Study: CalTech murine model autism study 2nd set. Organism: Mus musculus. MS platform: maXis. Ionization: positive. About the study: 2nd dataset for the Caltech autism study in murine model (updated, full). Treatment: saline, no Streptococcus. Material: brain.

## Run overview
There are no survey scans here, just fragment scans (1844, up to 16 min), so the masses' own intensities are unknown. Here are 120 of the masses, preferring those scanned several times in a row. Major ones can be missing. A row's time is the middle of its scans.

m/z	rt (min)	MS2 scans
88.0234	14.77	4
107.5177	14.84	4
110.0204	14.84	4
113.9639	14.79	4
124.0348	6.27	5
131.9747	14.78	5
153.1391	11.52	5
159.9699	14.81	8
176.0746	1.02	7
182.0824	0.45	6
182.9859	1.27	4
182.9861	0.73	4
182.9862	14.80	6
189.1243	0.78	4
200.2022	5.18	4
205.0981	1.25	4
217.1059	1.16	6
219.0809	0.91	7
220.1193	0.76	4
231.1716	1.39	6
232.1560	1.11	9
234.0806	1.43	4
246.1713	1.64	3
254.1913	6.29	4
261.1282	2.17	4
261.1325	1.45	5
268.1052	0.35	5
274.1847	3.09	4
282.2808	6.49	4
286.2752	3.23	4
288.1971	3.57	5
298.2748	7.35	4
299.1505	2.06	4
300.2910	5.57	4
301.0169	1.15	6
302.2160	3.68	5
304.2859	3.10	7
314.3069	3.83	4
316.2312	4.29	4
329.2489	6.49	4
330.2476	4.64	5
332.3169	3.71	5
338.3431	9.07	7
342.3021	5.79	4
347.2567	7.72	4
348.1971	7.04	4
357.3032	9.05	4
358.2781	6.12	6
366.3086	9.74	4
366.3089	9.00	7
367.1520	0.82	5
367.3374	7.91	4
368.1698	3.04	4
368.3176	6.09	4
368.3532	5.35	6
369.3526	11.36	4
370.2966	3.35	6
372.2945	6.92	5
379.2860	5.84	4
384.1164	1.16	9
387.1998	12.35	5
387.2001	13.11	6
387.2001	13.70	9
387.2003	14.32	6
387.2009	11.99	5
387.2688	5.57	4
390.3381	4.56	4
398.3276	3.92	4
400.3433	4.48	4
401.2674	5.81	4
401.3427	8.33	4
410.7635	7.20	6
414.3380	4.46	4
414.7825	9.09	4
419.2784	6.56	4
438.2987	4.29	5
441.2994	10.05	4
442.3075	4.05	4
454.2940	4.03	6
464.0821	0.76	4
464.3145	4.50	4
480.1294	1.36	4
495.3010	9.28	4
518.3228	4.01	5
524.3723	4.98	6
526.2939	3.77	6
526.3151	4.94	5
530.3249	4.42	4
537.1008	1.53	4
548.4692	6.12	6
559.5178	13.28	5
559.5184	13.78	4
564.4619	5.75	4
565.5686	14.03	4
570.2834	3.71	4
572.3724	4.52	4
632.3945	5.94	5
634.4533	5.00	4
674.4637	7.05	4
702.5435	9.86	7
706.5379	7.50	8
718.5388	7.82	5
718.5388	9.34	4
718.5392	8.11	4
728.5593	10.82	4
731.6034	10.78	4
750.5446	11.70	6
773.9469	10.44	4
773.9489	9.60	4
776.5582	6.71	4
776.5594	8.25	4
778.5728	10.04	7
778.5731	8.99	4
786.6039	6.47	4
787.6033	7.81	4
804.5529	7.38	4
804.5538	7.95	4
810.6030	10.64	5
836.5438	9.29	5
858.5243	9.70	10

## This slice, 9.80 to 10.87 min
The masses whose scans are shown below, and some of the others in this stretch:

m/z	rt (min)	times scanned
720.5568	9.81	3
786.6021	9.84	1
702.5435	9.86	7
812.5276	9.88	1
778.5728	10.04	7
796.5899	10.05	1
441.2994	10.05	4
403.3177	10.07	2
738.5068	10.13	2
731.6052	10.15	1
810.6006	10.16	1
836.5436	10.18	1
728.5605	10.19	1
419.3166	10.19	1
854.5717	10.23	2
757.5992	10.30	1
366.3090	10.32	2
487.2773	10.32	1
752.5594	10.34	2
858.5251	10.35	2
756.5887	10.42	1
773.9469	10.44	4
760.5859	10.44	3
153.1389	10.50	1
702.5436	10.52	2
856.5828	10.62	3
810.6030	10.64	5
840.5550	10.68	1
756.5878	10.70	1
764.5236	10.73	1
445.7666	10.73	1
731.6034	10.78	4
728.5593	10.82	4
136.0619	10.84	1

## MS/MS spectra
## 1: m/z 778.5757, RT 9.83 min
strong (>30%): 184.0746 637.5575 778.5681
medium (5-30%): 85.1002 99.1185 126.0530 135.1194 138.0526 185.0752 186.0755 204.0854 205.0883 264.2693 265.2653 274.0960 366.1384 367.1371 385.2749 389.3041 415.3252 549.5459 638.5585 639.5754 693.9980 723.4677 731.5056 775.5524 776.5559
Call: Ion formula probably C45H81NO7P+. Confidence 0.82. Class: Glycerophospholipids.
Fragment ions:
- 778.5681 C45H81NO7P+ (precursor)
- 639.5754 C43H75O3+ (loss of C2H6NO4P)
- 637.5575 C43H73O3+ (loss of C2H8NO4P)
- 389.3041 C25H41O3+
- 385.2749 C25H37O3+
- 366.1384 C22H23O3P+•
- 274.0960 C12H19O5P+•
- 264.2693 C18H34N+
- 186.0755 C8H12NO4+
- 184.0746 C5H15NO4P+

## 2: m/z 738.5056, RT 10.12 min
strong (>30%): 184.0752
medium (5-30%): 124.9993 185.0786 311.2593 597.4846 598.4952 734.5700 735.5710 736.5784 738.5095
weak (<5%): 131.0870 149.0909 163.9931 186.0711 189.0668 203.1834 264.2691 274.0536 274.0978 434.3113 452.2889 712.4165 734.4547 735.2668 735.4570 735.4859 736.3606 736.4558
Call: Ion formula C41H73NO8P+; adduct and structure open. Confidence 0.99. Class: Glycerophospholipids.
Fragment ions:
- 738.5095 C41H73NO8P+ (precursor)
- 598.4952 C35H69NO4P+ (loss of C6H4O4)
- 311.2593 C19H35O3+
- 184.0752 C12H10NO+
- 124.9993 C2H6O4P+

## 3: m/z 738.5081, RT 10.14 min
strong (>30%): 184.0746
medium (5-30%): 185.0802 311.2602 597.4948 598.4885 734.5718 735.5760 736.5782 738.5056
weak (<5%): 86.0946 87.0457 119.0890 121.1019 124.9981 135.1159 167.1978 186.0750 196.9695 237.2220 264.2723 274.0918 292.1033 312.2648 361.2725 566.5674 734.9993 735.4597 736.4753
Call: Ion formula C41H73NO8P+; adduct and structure open. Confidence 0.99. Class: Glycerophospholipids.
Fragment ions:
- 738.5056 C41H73NO8P+ (precursor)
- 311.2602 C19H35O3+
- 184.0746 C5H15NO4P+

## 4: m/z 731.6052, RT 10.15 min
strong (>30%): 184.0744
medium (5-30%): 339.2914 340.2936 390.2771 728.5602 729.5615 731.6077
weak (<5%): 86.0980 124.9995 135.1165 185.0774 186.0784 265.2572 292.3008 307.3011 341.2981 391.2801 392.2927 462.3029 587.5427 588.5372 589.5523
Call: sphingomyelin; SM 36:1;O2; C41H83N2O6P; [M+H]+. Only the total of carbons and double bonds is known.
Fragment ions:
- 731.6077 C41H84N2O6P+ (precursor)
- 390.2771 C20H41NO4P+
- 184.0744 C5H15NO4P+
- 124.9995 C2H6O4P+

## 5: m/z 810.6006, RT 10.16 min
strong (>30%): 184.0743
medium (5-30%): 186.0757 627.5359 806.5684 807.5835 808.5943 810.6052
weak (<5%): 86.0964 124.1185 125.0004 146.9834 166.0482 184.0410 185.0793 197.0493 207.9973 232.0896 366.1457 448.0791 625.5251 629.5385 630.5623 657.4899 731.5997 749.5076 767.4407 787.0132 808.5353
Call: Level 3: PC 38:4 | C46H84NO8P | [M+H]+.
Fragment ions:
- 810.6052 C46H85NO8P+ (precursor)
- 627.5359 C41H71O4+ (loss of C5H14NO4P)
- 186.0757 C8H12NO4+
- 184.0743 C5H15NO4P+

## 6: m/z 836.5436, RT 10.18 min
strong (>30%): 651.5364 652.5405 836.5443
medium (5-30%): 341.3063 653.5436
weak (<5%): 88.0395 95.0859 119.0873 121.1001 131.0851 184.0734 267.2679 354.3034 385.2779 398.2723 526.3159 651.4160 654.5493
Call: PS 40:6, C46H78NO10P, [M+H]+; phosphatidylserine by its class-specific fragments. Sum composition; the individual chains are not resolved.
Fragment ions:
- 836.5443 C46H79NO10P+ (precursor)
- 341.3063 C21H41O3+

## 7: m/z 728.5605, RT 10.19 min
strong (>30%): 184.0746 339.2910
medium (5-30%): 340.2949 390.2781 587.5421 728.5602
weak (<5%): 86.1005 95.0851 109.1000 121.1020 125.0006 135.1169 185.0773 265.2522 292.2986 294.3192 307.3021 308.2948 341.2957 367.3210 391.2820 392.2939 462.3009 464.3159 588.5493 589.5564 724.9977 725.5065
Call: Ion formula C41H79NO7P+; adduct and structure open. Confidence 0.98. Class: Glycerophospholipids.
Fragment ions:
- 728.5602 C41H79NO7P+ (precursor)
- 589.5564 C39H73O3+ (loss of C2H6NO4P)
- 587.5421 C39H71O3+ (loss of C2H8NO4P)
- 339.2910 C21H39O3+
- 308.2948 C20H38NO+
- 184.0746 C5H15NO4P+
- 125.0006 C2H6O4P+

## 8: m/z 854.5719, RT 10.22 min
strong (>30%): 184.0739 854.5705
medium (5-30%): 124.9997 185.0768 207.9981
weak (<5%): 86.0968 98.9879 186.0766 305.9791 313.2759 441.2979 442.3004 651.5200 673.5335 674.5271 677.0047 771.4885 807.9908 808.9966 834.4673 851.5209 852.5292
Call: Level 3: PC 42:10 | C50H80NO8P | [M+H]+.
Fragment ions:
- 854.5705 C50H81NO8P+ (precursor)
- 184.0739 C5H15NO4P+
- 124.9997 C2H6O4P+

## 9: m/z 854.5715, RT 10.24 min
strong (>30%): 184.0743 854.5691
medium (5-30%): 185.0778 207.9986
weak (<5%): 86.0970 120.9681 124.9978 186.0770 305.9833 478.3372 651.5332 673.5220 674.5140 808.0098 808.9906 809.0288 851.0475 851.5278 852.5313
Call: PC 42:10, C50H80NO8P, [M+H]+; phosphatidylcholine by its class-specific fragments.
Fragment ions:
- 854.5691 C50H81NO8P+ (precursor)
- 184.0743 C5H15NO4P+

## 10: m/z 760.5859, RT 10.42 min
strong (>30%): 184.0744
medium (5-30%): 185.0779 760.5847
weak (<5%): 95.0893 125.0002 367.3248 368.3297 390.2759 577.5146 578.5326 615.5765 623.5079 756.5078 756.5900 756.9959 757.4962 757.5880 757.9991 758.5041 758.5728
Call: phosphatidylcholine; PC 34:1; C42H82NO8P; [M+H]+. Only the total of carbons and double bonds is known.
Fragment ions:
- 760.5847 C42H83NO8P+ (precursor)
- 184.0744 C5H15NO4P+
- 125.0002 C2H6O4P+

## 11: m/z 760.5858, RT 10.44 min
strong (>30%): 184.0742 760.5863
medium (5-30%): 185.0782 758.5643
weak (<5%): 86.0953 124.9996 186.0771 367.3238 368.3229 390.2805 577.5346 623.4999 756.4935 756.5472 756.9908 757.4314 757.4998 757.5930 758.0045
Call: Fragments are those of a phosphatidylcholine. Mass fits PC 34:1, C42H82NO8P, as [M+H]+.
Fragment ions:
- 760.5863 C42H83NO8P+ (precursor)
- 184.0742 C5H15NO4P+
- 124.9996 C2H6O4P+

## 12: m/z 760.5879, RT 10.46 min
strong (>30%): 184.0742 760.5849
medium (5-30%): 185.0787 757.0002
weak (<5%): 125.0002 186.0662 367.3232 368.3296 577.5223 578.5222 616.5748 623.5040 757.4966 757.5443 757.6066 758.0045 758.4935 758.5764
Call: Fragments are those of a phosphatidylcholine. Mass fits PC 34:1, C42H82NO8P, as [M+H]+. Sum composition; the individual chains are not resolved.
Fragment ions:
- 760.5849 C42H83NO8P+ (precursor)
- 184.0742 C5H15NO4P+

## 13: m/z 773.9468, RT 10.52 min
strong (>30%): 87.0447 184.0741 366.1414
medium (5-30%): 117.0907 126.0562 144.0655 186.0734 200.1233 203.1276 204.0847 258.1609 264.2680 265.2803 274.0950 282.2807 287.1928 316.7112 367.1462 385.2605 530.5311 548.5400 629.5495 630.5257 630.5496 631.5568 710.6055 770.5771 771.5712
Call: Fragments with one fitting formula: 144.0655 C6H10NO3+, 87.0447 C4H7O2+.

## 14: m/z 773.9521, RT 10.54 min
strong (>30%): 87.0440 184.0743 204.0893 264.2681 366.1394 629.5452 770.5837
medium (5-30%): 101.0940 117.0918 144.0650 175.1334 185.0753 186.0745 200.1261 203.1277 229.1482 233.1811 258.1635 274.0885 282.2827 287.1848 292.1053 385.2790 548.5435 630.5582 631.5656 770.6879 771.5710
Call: Fragments with one fitting formula: 144.0650 C6H10NO3+, 117.0918 C6H13O2+, 87.0440 C4H7O2+.

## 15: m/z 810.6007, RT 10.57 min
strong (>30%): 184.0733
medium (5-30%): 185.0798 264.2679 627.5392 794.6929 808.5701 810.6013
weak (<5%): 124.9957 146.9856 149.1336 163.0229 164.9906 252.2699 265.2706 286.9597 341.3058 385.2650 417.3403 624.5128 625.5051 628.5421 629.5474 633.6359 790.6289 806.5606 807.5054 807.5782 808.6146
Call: phosphatidylcholine; PC 38:4; C46H84NO8P; [M+H]+.
Fragment ions:
- 810.6013 C46H85NO8P+ (precursor)
- 264.2679 C18H34N+
- 184.0733 C5H15NO4P+

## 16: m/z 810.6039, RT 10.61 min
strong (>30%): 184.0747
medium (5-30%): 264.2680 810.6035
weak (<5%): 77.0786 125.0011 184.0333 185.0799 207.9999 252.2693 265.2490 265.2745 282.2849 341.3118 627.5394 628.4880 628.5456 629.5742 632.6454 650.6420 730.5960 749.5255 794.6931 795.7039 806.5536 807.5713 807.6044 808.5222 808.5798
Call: [M+H]+ of PC 38:4, C46H84NO8P (rule-based lipid annotation).
Fragment ions:
- 810.6035 C46H85NO8P+ (precursor)
- 264.2680 C18H34N+
- 184.0747 C5H15NO4P+

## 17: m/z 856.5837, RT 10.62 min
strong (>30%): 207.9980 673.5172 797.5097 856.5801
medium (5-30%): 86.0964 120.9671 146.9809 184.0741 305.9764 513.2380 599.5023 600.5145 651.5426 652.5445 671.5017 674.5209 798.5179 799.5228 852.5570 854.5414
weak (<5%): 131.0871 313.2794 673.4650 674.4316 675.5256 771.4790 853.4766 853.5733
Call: Tentatively the lipid PC 40:6 (C48H84NO8P, [M+Na]+). Confidence 0.52.
Fragment ions:
- 856.5801 C48H84NNaO8P+ (precursor)
- 798.5179 C45H76NaO8P+•
- 797.5097 C45H75NaO8P+ (loss of C3H9N)
- 513.2380 C27H39NaO6P+
- 305.9764 C10H6NNaO7P+
- 207.9980 C3H8NNaO6P+
- 86.0964 C5H12N+

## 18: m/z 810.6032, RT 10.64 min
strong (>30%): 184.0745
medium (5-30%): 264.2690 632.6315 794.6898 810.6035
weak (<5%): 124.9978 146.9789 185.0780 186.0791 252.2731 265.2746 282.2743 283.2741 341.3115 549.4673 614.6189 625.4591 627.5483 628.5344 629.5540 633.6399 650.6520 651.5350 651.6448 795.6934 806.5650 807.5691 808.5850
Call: Level 3: PC 38:4 | C46H84NO8P | [M+H]+.
Fragment ions:
- 810.6035 C46H85NO8P+ (precursor)
- 632.6315 C42H82NO2+ (loss of C4H3O6P)
- 264.2690 C18H34N+
- 184.0745 C5H15NO4P+

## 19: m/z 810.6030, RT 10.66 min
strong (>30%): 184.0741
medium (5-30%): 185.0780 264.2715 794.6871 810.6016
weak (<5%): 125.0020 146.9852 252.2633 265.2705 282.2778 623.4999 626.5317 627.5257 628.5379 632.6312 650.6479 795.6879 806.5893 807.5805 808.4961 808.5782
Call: [M+H]+ of PC 38:4, C46H84NO8P (rule-based lipid annotation).
Fragment ions:
- 810.6016 C46H85NO8P+ (precursor)
- 184.0741 C5H15NO4P+

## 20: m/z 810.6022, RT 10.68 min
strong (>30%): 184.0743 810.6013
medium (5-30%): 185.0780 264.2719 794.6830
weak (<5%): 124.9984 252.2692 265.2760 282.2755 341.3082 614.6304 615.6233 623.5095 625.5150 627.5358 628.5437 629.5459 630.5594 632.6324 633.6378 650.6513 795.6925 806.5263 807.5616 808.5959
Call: Level 3: PC 38:4 | C46H84NO8P | [M+H]+.
Fragment ions:
- 632.6324 C42H82NO2+ (loss of C4H3O6P)
- 184.0743 C5H15NO4P+

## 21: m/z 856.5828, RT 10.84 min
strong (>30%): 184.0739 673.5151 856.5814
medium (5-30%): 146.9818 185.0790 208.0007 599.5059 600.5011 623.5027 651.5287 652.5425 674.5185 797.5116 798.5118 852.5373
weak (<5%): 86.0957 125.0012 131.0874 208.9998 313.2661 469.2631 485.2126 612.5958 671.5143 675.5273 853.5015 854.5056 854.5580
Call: Ion formula probably C48H84NNaO8P+. Confidence 0.75. Class: Glycerophospholipids.
Fragment ions:
- 856.5814 C48H84NNaO8P+ (precursor)
- 797.5116 C45H75NaO8P+ (loss of C3H9N)
- 612.5958 C38H78NO4+
- 600.5011 C38H66NO4+
- 599.5059 C39H67O4+
- 208.9998 C9H6O4P+
- 146.9818 C2H5NaO4P+
- 86.0957 C5H12N+

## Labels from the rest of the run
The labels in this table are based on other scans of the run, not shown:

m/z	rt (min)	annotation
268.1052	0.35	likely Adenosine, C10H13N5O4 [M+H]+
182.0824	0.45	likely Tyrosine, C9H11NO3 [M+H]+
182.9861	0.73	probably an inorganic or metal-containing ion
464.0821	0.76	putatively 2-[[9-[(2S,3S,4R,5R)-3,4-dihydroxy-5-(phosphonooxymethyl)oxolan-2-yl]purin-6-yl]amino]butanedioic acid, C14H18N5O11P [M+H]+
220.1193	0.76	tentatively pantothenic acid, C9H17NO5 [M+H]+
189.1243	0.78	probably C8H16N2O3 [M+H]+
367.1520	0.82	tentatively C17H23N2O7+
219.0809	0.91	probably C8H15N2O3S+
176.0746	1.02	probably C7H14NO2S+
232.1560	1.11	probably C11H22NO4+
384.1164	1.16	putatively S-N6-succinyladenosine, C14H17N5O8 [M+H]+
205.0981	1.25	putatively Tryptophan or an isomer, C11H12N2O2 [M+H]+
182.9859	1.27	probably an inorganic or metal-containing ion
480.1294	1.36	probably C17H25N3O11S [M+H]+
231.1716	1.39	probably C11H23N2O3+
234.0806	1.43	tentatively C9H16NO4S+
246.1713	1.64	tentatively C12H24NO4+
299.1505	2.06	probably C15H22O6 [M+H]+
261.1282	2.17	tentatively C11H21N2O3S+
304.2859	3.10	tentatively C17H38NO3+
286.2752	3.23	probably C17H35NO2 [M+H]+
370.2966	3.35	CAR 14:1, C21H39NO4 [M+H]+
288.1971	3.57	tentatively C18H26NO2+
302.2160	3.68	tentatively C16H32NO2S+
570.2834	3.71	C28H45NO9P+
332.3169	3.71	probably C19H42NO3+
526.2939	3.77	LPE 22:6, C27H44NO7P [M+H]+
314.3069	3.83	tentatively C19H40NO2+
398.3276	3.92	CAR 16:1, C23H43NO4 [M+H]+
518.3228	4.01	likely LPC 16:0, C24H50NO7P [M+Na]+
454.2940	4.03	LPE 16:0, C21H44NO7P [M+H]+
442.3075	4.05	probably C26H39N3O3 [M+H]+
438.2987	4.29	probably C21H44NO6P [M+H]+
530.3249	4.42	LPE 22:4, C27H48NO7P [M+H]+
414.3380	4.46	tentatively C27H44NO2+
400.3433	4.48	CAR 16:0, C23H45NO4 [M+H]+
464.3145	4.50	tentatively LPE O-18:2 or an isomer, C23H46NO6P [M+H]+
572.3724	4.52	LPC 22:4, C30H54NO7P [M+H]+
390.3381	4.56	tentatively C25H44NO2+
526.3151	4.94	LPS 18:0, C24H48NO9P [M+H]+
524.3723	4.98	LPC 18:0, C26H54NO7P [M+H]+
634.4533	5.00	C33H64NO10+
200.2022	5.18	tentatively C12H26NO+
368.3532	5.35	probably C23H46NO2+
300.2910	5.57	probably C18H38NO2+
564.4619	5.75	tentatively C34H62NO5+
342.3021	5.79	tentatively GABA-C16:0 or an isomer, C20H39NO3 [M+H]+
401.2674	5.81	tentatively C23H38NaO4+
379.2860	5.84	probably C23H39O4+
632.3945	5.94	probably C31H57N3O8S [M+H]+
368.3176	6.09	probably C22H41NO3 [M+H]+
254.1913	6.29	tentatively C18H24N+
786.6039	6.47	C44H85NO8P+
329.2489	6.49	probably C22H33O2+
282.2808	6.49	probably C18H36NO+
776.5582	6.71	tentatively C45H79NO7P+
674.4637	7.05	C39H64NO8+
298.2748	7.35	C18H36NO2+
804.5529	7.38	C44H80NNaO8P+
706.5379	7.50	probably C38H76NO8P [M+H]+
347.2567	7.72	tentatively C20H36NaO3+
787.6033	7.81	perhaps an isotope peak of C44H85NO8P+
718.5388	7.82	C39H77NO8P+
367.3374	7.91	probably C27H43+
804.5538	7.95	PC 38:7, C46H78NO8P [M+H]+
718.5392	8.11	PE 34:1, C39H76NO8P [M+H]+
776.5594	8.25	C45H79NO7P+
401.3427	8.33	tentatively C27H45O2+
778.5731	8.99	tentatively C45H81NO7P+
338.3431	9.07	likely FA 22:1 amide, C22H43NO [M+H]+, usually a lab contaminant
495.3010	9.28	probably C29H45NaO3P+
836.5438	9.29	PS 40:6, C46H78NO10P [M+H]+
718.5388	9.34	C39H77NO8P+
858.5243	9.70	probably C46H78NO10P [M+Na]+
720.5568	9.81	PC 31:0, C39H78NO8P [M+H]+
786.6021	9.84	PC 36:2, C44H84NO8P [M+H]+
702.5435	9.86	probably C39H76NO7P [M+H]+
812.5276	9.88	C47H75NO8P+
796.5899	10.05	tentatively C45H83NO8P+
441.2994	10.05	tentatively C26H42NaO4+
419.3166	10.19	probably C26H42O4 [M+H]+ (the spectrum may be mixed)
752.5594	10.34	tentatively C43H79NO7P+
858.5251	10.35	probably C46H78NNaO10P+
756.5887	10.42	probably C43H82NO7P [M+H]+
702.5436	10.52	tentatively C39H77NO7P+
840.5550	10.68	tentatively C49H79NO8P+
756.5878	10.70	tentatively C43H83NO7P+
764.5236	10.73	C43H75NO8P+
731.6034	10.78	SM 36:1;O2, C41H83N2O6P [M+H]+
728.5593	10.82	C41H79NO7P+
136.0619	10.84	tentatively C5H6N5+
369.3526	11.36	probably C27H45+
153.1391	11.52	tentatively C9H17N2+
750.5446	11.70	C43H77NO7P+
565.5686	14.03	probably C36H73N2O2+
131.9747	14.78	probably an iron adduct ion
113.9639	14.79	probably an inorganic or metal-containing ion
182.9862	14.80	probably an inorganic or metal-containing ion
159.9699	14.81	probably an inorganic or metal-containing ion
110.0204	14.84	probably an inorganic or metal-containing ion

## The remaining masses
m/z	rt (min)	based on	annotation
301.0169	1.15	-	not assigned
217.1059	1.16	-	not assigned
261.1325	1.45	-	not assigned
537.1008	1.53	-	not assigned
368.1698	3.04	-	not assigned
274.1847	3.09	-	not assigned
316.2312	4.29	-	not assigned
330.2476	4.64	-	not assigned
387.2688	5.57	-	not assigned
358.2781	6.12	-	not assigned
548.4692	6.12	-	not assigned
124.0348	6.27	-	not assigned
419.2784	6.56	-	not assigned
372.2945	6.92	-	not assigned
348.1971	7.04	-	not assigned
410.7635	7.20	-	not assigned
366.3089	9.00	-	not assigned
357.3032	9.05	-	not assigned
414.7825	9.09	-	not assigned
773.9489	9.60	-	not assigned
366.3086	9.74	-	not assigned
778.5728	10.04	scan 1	tentatively C45H81NO7P+
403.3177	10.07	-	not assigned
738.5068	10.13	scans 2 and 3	C41H73NO8P+
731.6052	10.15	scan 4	SM 36:1;O2, C41H83N2O6P [M+H]+
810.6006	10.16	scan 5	PC 38:4, C46H84NO8P [M+H]+
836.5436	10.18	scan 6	PS 40:6, C46H78NO10P [M+H]+
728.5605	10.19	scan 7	C41H79NO7P+
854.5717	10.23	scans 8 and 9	PC 42:10, C50H80NO8P [M+H]+
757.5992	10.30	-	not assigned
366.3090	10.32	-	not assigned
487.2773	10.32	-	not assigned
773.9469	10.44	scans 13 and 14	not assigned
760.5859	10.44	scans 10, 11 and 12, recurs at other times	PC 34:1, C42H82NO8P [M+H]+ (perhaps background, or a peak's tail)
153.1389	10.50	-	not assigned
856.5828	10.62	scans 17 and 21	tentatively PC 40:6, C48H84NO8P [M+Na]+
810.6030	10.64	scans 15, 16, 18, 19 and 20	PC 38:4, C46H84NO8P [M+H]+
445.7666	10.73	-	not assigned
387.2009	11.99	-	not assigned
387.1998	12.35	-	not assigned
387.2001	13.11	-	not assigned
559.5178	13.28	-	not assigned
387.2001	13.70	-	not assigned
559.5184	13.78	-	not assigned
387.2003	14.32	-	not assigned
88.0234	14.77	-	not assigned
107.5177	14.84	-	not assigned